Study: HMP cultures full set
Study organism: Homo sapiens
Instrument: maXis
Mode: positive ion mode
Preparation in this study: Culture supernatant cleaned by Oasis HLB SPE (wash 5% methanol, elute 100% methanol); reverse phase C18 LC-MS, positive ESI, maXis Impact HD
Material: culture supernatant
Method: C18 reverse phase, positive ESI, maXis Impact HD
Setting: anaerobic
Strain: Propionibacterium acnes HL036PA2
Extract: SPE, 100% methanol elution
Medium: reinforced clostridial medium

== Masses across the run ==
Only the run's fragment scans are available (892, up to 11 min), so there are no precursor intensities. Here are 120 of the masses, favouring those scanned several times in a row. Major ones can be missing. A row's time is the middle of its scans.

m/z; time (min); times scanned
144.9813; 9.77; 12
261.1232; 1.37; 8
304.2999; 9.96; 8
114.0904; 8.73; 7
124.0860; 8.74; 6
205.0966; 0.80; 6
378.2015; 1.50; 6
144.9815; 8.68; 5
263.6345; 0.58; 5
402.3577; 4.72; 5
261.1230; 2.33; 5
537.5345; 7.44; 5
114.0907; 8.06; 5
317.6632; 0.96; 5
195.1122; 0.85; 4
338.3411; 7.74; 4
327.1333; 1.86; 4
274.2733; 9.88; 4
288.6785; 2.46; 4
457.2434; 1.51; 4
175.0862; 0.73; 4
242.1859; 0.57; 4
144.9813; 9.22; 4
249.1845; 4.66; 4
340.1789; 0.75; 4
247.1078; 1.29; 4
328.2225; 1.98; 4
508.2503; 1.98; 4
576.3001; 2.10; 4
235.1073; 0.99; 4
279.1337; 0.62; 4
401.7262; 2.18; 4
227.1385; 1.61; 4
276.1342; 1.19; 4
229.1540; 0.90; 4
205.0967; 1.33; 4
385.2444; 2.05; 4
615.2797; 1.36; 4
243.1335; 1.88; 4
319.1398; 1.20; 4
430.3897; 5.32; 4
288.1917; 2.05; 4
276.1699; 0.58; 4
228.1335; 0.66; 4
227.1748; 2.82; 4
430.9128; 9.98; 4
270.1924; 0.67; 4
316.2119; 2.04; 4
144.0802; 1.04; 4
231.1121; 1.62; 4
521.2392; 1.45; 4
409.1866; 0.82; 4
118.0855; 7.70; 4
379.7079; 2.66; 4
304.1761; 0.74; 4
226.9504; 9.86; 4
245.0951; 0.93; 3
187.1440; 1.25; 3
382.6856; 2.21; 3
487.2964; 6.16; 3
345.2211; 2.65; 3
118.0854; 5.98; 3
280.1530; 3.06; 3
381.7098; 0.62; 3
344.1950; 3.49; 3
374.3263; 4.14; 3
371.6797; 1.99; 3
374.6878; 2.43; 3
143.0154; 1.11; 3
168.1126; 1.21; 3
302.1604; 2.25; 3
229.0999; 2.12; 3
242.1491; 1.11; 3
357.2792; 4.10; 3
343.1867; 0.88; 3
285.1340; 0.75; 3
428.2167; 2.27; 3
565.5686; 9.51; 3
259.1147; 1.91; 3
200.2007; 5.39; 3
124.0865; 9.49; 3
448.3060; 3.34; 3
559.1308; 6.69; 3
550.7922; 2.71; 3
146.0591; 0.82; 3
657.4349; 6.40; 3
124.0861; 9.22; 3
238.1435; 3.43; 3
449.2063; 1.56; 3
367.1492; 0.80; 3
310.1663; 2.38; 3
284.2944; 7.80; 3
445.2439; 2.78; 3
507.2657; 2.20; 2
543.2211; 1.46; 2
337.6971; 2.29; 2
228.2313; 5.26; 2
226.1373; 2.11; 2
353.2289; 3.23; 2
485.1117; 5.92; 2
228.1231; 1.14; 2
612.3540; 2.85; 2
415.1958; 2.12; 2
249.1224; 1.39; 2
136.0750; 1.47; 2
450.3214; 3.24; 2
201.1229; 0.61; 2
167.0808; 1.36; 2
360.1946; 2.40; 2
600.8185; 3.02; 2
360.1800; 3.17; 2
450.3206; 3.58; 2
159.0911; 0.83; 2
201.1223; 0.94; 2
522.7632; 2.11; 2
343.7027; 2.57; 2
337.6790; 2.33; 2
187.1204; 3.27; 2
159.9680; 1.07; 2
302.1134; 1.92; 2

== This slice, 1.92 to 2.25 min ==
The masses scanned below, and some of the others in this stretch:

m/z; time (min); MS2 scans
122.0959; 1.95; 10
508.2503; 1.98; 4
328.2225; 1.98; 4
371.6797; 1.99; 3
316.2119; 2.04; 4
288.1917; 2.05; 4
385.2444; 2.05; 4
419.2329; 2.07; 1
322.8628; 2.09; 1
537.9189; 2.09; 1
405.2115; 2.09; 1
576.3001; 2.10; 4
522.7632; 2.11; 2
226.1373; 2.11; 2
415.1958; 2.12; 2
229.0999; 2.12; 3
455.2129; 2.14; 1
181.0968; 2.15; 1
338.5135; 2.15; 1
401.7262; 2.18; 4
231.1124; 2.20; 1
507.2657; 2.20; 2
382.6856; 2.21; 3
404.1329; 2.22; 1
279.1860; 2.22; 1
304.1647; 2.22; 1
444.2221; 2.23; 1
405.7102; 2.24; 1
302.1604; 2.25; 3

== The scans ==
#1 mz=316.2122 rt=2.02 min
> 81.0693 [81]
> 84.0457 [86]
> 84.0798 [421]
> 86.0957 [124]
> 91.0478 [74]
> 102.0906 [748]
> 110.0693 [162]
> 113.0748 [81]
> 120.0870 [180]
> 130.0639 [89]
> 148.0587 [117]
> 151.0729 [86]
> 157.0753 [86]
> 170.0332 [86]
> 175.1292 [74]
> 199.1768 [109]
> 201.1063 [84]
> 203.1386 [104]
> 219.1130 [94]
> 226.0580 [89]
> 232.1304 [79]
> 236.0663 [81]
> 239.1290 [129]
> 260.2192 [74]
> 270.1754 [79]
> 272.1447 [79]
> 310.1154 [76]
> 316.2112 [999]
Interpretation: The ion is C16H30NO5+. A better scan would help confirm this.

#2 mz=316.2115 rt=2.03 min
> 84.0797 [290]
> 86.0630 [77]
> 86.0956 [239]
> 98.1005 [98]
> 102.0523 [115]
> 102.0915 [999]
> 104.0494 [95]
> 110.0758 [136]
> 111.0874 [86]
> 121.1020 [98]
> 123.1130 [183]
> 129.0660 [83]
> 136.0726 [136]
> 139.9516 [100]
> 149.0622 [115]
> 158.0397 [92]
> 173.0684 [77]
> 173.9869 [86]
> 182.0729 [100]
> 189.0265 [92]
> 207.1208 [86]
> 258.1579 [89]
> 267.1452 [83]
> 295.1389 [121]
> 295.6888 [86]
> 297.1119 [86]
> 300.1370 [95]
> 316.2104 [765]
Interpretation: Ion C16H30NO5+, likely [M+H]+ of C16H29NO5; structure open. A better scan would help confirm this.
Candidates for C16H29NO5 [M+H]+, with the chance of each:
  COC(=O)CCC(=O)OCCN1C(C)(C)CC(O)CC1(C)C: 9%
  CC1(C)CC(OC(=O)CCCC(=O)O)CC(C)(C)N1CCO (in silico): 3%
  COC(=O)CCC(=O)OC1CC(C)(C)N(CCO)C(C)(C)C1 (in silico): 3%
  something else: 85%
Peaks:
  m/z 84.0797 C5H10N+
  m/z 86.0956 C5H12N+
  m/z 102.0915 C5H12NO+
  m/z 104.0494 C7H6N+
  m/z 121.1020 C9H13+
  m/z 207.1208 C9H19O5+
  m/z 316.2104 C16H30NO5+ precursor

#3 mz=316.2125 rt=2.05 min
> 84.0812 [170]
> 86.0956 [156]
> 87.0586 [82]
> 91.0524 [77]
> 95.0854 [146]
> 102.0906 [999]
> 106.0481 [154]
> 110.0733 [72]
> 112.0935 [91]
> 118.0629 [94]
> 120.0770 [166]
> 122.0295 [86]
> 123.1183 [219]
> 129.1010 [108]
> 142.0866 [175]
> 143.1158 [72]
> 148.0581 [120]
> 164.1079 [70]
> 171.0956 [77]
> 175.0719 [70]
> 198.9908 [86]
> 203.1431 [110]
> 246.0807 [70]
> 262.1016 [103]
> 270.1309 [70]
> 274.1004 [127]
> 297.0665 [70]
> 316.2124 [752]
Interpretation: Ion C16H30NO5+, likely [M+H]+ of C16H29NO5; structure open. A better scan would help confirm this.
Candidates for C16H29NO5 [M+H]+, with the chance of each:
  COC(=O)CCC(=O)OCCN1C(C)(C)CC(O)CC1(C)C: 9%
  CC1(C)CC(OC(=O)CCCC(=O)O)CC(C)(C)N1CCO (in silico): 3%
  something else: 88%
Peaks:
  m/z 84.0812 C5H10N+
  m/z 86.0956 C5H12N+
  m/z 95.0854 C7H11+
  m/z 102.0906 C5H12NO+
  m/z 142.0866 C7H12NO2+
  m/z 203.1431 C14H19O+
  m/z 316.2124 C16H30NO5+ precursor

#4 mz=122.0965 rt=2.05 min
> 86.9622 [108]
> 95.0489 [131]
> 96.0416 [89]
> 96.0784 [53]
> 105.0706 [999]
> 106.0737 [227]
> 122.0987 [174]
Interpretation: The ion is C8H12N+. A better scan would help confirm this.
Peaks:
  m/z 105.0706 C8H9+ (NH3 lost)

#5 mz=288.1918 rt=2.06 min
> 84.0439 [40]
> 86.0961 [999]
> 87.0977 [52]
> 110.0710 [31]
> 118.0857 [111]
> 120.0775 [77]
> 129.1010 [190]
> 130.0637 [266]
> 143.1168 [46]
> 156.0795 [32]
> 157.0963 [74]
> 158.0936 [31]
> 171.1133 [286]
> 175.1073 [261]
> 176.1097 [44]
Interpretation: Ion C13H26N3O4+, likely [M+H]+ of C13H25N3O4; structure open.
Candidates for C13H25N3O4 [M+H]+, with the chance of each:
  Gly-Val-Leu, CC(C)CC(NC(=O)C(NC(=O)CN)C(C)C)C(=O)O: 10%
  Gly-Leu-Val, CC(C)CC(NC(=O)CN)C(=O)NC(C(=O)O)C(C)C: 8%
  Leu-Gly-Val, CC(C)CC(N)C(=O)NCC(=O)NC(C(=O)O)C(C)C: 7%
  Gly-Ile-Val, CCC(C)C(NC(=O)CN)C(=O)NC(C(=O)O)C(C)C: 6%
  Gly-Val-Ile, CCC(C)C(NC(=O)C(NC(=O)CN)C(C)C)C(=O)O: 5%
  something else: 64%
Peaks:
  m/z 86.0961 C5H12N+
  m/z 118.0857 C5H12NO2+
  m/z 129.1010 C6H13N2O+
  m/z 130.0637 C9H8N+
  m/z 143.1168 C7H15N2O+
  m/z 157.0963 C7H13N2O2+
  m/z 171.1133 C8H15N2O2+
  m/z 175.1073 C7H15N2O3+

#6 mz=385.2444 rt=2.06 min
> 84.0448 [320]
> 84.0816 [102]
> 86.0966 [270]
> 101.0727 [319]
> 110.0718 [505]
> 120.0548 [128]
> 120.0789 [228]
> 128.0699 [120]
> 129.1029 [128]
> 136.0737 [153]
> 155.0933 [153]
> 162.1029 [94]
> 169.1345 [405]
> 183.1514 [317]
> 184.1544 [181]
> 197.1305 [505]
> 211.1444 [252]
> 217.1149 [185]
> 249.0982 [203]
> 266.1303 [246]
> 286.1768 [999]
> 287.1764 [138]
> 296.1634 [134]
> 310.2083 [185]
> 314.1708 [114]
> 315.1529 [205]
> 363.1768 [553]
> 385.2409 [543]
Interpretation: Ion C18H33N4O5+, likely [M+H]+ of C18H32N4O5; structure open.
Candidates for C18H32N4O5 [M+H]+, with the chance of each:
  CC(C)CC(NC(=O)C1CCCN1C(=O)C(N)C(C)C)C(=O)NCC(=O)O (in silico): 15%
  CCC(C)C(NC(=O)C1CCCN1C(=O)C(N)C(C)C)C(=O)NCC(=O)O (in silico): 4%
  something else: 81%
Peaks:
  m/z 84.0448 C4H6NO+
  m/z 84.0816 C5H10N+
  m/z 86.0966 C5H12N+
  m/z 110.0718 C5H8N3+
  m/z 120.0548 C6H6N3+
  m/z 128.0699 C6H10NO2+
  m/z 129.1029 C6H13N2O+
  m/z 155.0933 C6H11N4O+
  m/z 162.1029 C9H12N3+
  m/z 197.1305 C15H17+
  m/z 211.1444 C11H19N2O2+
  m/z 287.1764 C17H23N2O2+
  m/z 314.1708 C14H24N3O5+ (C4H9N lost)
  m/z 385.2409 C18H33N4O5+ precursor

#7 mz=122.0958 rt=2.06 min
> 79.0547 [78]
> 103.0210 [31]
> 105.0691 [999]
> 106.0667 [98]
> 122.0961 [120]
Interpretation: The ion is C8H12N+.
Peaks:
  m/z 79.0547 C6H7+ (C2H5N lost)
  m/z 105.0691 C8H9+ (NH3 lost)
  m/z 122.0961 C8H12N+ precursor

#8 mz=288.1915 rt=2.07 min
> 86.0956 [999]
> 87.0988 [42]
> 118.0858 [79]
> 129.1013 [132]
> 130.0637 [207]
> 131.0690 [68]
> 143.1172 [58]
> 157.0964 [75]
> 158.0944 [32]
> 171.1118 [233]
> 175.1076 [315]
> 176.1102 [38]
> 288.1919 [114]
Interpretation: Ion C13H26N3O4+, likely [M+H]+ of C13H25N3O4; structure open.
Candidates for C13H25N3O4 [M+H]+, with the chance of each:
  Gly-Val-Leu, CC(C)CC(NC(=O)C(NC(=O)CN)C(C)C)C(=O)O: 10%
  Gly-Leu-Val, CC(C)CC(NC(=O)CN)C(=O)NC(C(=O)O)C(C)C: 8%
  Leu-Gly-Val, CC(C)CC(N)C(=O)NCC(=O)NC(C(=O)O)C(C)C: 7%
  Gly-Ile-Val, CCC(C)C(NC(=O)CN)C(=O)NC(C(=O)O)C(C)C: 6%
  Gly-Val-Ile, CCC(C)C(NC(=O)C(NC(=O)CN)C(C)C)C(=O)O: 5%
  something else: 64%
Peaks:
  m/z 86.0956 C5H12N+
  m/z 118.0858 C5H12NO2+
  m/z 129.1013 C6H13N2O+
  m/z 130.0637 C9H8N+
  m/z 143.1172 C7H15N2O+
  m/z 157.0964 C7H13N2O2+
  m/z 171.1118 C8H15N2O2+
  m/z 175.1076 C7H15N2O3+
  m/z 288.1919 C13H26N3O4+ precursor

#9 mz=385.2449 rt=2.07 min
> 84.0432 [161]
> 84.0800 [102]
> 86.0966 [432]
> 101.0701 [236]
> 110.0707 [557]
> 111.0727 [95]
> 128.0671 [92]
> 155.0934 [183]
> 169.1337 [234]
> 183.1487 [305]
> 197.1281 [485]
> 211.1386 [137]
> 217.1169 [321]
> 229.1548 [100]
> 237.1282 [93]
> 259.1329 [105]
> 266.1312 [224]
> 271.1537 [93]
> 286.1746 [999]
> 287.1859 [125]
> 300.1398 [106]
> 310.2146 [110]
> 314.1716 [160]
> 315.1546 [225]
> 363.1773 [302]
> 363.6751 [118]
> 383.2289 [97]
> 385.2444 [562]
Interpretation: Ion C18H33N4O5+, likely [M+H]+ of C18H32N4O5; structure open.
Candidates for C18H32N4O5 [M+H]+, with the chance of each:
  CC(C)CC(NC(=O)C1CCCN1C(=O)C(N)C(C)C)C(=O)NCC(=O)O (in silico): 15%
  CCC(C)C(NC(=O)C1CCCN1C(=O)C(N)C(C)C)C(=O)NCC(=O)O (in silico): 4%
  something else: 81%
Peaks:
  m/z 84.0432 C4H6NO+
  m/z 84.0800 C5H10N+
  m/z 86.0966 C5H12N+
  m/z 101.0701 C4H9N2O+
  m/z 110.0707 C5H8N3+
  m/z 169.1337 C9H17N2O+
  m/z 183.1487 C10H19N2O+
  m/z 197.1281 C10H17N2O2+
  m/z 211.1386 C6H19N4O4+
  m/z 217.1169 C9H17N2O4+
  m/z 229.1548 C11H21N2O3+
  m/z 259.1329 C16H19O3+
  m/z 286.1746 C13H24N3O4+ (C5H9NO lost)
  m/z 300.1398 C12H20N4O5+•
  m/z 314.1716 C14H24N3O5+ (C4H9N lost)
  m/z 385.2444 C18H33N4O5+ precursor

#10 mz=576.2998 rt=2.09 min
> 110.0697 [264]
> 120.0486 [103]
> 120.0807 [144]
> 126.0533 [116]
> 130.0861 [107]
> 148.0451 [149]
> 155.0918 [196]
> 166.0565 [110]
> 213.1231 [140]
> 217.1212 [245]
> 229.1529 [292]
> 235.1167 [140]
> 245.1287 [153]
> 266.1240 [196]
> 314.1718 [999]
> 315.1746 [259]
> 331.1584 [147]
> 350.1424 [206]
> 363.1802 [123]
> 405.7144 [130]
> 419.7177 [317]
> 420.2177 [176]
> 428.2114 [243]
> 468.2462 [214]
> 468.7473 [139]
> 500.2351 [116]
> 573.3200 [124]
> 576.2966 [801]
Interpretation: Tentative composition C28H42N5O8+. A better scan would help confirm this.
Peaks:
  m/z 110.0697 C5H8N3+
  m/z 120.0807 C8H10N+
  m/z 126.0533 C4H6N4O+•
  m/z 130.0861 C6H12NO2+
  m/z 155.0918 C6H11N4O+
  m/z 213.1231 C10H17N2O3+
  m/z 217.1212 C14H17O2+
  m/z 229.1529 C11H21N2O3+
  m/z 245.1287 C14H17N2O2+
  m/z 331.1584 C13H23N4O6+
  m/z 363.1802 C20H27O6+
  m/z 420.2177 C26H30NO4+
  m/z 428.2114 C18H30N5O7+
  m/z 500.2351 C26H34N3O7+ (C2H8N2O lost)
  m/z 576.2966 C28H42N5O8+ precursor

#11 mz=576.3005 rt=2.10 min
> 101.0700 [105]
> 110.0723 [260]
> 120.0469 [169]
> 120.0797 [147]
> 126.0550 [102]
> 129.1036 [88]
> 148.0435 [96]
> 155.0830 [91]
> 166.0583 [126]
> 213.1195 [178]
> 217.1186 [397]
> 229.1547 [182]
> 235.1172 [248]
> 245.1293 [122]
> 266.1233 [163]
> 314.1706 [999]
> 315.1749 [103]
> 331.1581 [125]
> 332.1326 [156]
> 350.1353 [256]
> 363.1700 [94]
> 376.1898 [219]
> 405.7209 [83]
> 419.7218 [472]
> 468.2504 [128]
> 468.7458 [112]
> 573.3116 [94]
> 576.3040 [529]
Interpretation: Tentative composition C28H42N5O8+. A better scan would help confirm this.
Peaks:
  m/z 101.0700 C4H9N2O+
  m/z 120.0797 C8H10N+
  m/z 126.0550 C6H8NO2+
  m/z 213.1195 C5H17N4O5+
  m/z 217.1186 C9H17N2O4+
  m/z 229.1547 C11H21N2O3+
  m/z 245.1293 C14H17N2O2+
  m/z 314.1706 C14H24N3O5+
  m/z 331.1581 C13H23N4O6+
  m/z 350.1353 C16H20N3O6+
  m/z 376.1898 C21H28O6+•
  m/z 468.2504 C26H34N3O5+
  m/z 576.3040 C28H42N5O8+ precursor

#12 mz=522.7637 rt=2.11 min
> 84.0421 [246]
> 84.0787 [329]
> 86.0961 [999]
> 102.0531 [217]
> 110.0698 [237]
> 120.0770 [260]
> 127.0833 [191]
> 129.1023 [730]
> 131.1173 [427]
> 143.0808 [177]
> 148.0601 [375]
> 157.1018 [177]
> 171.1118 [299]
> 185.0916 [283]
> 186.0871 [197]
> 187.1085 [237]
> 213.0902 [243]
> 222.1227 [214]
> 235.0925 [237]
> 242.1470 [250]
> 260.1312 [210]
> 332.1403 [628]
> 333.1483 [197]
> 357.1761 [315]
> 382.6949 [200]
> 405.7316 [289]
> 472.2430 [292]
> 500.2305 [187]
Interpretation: Low-mass fragments fit 157.1018 C12H13+, 143.0808 C6H11N2O2+, 86.0961 C5H12N+. No confident formula. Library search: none.

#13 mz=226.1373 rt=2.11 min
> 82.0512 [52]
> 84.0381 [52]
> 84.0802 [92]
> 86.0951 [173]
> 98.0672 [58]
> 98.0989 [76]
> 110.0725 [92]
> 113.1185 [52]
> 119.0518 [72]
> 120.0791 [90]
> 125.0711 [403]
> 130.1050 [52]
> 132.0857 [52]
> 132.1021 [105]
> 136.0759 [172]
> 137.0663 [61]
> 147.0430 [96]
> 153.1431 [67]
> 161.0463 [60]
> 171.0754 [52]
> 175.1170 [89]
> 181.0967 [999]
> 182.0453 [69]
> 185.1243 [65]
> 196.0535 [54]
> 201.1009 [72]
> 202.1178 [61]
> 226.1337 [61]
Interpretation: Low-mass fragments fit 86.0951 C5H12N+, 84.0802 C5H10N+. No confident formula. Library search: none.

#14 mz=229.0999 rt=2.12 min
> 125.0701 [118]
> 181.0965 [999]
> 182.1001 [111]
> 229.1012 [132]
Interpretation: Tentatively cyclo(methionylpropyl), CSCCC1NC(=O)C2CCCN2C1=O or a related isomer (C10H16N2O2S, [M+H]+).
Peaks:
  m/z 125.0701 C6H9N2O+
  m/z 181.0965 C9H13N2O2+ (CH4S lost)
  m/z 229.1012 C10H17N2O2S+ precursor

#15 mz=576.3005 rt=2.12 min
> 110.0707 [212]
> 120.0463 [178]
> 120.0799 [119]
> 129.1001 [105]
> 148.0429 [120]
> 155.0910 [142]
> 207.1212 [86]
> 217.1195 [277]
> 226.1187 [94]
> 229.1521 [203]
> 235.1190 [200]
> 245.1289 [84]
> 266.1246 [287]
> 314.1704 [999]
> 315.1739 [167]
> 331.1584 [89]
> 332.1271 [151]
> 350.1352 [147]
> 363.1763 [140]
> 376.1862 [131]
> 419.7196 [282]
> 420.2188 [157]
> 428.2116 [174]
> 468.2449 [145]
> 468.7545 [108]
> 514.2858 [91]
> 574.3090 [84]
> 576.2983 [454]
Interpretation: Tentative composition C28H42N5O8+. A better scan would help confirm this.
Peaks:
  m/z 110.0707 C5H8N3+
  m/z 120.0799 C8H10N+
  m/z 207.1212 C9H19O5+
  m/z 217.1195 C12H15N3O+•
  m/z 226.1187 C10H16N3O3+
  m/z 235.1190 C11H15N4O2+
  m/z 245.1289 C14H17N2O2+
  m/z 314.1704 C14H24N3O5+
  m/z 331.1584 C13H23N4O6+
  m/z 350.1352 C16H20N3O6+
  m/z 363.1763 C15H27N2O8+
  m/z 376.1862 C19H26N3O5+
  m/z 428.2116 C18H30N5O7+
  m/z 576.2983 C28H42N5O8+ precursor

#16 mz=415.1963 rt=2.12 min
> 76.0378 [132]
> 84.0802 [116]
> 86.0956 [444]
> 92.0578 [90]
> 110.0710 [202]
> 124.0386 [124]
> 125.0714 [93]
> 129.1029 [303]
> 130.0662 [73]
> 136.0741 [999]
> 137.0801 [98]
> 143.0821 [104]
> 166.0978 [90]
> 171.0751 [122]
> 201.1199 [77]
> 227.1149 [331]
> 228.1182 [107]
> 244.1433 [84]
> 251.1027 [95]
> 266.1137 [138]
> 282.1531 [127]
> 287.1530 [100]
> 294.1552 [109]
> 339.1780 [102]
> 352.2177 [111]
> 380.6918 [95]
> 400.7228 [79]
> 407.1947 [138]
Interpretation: Ion C21H27N4O5+, likely [M+H]+ of C21H26N4O5; structure open. A better scan would help confirm this.
Peaks:
  m/z 84.0802 C5H10N+
  m/z 86.0956 C5H12N+
  m/z 110.0710 C5H8N3+
  m/z 124.0386 C6H6NO2+
  m/z 125.0714 C6H9N2O+
  m/z 129.1029 C6H13N2O+
  m/z 143.0821 C6H11N2O2+
  m/z 166.0978 C8H12N3O+
  m/z 171.0751 C7H11N2O3+
  m/z 244.1433 C14H18N3O+
  m/z 251.1027 C12H15N2O4+
  m/z 266.1137 C12H16N3O4+
  m/z 287.1530 C20H19N2+
  m/z 294.1552 C15H22N2O4+•

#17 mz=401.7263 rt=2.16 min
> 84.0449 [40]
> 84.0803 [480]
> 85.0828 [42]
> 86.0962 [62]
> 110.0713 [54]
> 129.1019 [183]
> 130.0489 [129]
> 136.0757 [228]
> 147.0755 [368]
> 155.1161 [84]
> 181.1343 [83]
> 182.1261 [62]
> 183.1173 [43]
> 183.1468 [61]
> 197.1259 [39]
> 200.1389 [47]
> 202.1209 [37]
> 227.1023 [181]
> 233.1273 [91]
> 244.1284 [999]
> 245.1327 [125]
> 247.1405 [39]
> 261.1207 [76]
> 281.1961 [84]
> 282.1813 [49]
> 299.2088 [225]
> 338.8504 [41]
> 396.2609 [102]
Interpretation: Low-mass fragments fit 147.0755 C5H11N2O3+, 86.0962 C5H12N+, 84.0803 C5H10N+. No confident formula. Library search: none.

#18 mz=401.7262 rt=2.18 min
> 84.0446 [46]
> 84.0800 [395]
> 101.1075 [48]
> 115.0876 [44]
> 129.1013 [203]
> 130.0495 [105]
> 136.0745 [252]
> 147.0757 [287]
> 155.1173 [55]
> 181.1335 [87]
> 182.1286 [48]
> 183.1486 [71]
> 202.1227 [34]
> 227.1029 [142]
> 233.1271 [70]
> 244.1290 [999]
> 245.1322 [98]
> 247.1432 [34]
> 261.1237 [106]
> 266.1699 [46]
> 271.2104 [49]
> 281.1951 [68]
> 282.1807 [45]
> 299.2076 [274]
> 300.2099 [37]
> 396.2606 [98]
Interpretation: Low-mass fragments fit 130.0495 C5H8NO3+, 84.0800 C5H10N+. No confident formula. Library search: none.

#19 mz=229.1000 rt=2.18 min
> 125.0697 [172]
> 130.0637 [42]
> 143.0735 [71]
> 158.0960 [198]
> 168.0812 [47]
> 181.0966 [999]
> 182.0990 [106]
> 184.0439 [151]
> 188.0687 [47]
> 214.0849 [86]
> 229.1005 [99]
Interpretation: Tentatively cyclo(methionylpropyl), CSCCC1NC(=O)C2CCCN2C1=O or a related isomer (C10H16N2O2S, [M+H]+).
Peaks:
  m/z 125.0697 C6H9N2O+
  m/z 130.0637 C9H8N+
  m/z 181.0966 C9H13N2O2+ (CH4S lost)
  m/z 229.1005 C10H17N2O2S+ precursor

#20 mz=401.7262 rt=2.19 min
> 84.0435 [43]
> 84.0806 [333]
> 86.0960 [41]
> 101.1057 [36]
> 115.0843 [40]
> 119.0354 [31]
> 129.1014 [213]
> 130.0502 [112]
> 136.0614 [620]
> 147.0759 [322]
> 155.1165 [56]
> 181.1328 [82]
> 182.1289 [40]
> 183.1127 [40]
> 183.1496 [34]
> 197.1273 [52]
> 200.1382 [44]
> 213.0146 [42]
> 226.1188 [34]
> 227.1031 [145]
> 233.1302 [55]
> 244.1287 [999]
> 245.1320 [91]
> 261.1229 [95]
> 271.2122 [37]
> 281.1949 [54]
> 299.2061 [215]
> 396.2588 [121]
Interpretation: Low-mass fragments fit 130.0502 C5H8NO3+, 84.0806 C5H10N+. No confident formula. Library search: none.

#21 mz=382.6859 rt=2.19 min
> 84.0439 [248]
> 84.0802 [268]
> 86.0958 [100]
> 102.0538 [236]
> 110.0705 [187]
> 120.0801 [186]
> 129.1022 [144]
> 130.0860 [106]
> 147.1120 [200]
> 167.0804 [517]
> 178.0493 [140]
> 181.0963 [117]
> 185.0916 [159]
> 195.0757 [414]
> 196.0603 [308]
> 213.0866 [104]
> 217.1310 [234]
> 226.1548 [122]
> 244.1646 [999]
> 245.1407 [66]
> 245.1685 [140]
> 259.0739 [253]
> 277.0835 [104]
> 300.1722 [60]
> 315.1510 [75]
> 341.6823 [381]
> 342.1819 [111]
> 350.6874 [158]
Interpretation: Low-mass fragments fit 147.1120 C6H15N2O2+, 120.0801 C8H10N+, 102.0538 C4H8NO2+, 86.0958 C5H12N+, 84.0802 C5H10N+, 84.0439 C4H6NO+. No confident formula. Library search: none.

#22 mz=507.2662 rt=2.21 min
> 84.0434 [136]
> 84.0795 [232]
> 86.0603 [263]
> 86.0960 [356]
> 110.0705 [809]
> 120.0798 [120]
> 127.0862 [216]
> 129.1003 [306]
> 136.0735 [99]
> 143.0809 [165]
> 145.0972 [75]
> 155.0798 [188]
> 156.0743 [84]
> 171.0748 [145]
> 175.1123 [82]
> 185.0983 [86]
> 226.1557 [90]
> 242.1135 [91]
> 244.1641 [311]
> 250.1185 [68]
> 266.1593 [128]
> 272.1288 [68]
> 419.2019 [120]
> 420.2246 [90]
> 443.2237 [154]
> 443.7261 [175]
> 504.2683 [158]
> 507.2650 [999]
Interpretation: Low-mass fragments fit 86.0960 C5H12N+, 86.0603 C4H8NO+, 84.0795 C5H10N+. No confident formula. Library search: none.

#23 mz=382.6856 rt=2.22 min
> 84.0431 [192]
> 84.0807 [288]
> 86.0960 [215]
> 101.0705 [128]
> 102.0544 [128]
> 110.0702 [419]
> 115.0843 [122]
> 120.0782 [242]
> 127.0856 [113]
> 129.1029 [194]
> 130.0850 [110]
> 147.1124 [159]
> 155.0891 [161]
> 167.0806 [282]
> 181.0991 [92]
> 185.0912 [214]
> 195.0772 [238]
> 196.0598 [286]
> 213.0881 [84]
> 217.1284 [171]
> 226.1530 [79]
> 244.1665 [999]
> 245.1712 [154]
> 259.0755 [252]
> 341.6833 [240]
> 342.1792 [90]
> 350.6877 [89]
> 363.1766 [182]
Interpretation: Low-mass fragments fit 129.1029 C6H13N2O+, 102.0544 C4H8NO2+, 101.0705 C4H9N2O+, 86.0960 C5H12N+, 84.0807 C5H10N+. No confident formula. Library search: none.

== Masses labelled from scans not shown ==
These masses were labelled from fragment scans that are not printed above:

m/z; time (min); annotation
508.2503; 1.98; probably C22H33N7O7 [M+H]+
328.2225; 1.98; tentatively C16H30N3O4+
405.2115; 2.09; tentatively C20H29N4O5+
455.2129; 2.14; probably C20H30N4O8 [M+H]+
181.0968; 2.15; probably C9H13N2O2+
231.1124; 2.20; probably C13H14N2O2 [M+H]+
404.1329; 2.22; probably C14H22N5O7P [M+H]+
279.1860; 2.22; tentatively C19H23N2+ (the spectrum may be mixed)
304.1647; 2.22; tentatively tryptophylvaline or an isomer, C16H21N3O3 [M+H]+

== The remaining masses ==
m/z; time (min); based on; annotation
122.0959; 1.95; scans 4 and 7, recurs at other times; probably C8H12N+ (perhaps background, or a peak's tail)
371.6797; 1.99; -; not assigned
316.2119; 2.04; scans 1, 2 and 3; probably C16H29NO5 [M+H]+
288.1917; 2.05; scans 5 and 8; probably C13H25N3O4 [M+H]+
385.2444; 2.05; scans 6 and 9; probably C18H32N4O5 [M+H]+
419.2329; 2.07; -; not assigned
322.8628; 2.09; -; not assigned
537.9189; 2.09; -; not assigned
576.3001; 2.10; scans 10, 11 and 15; tentatively C28H42N5O8+
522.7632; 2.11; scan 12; not assigned
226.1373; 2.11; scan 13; not assigned
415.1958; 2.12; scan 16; probably C21H26N4O5 [M+H]+
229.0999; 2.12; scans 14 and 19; tentatively cyclo(methionylpropyl) or an isomer, C10H16N2O2S [M+H]+
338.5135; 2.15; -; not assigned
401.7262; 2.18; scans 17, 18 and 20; not assigned
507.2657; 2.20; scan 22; not assigned
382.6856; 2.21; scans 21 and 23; not assigned
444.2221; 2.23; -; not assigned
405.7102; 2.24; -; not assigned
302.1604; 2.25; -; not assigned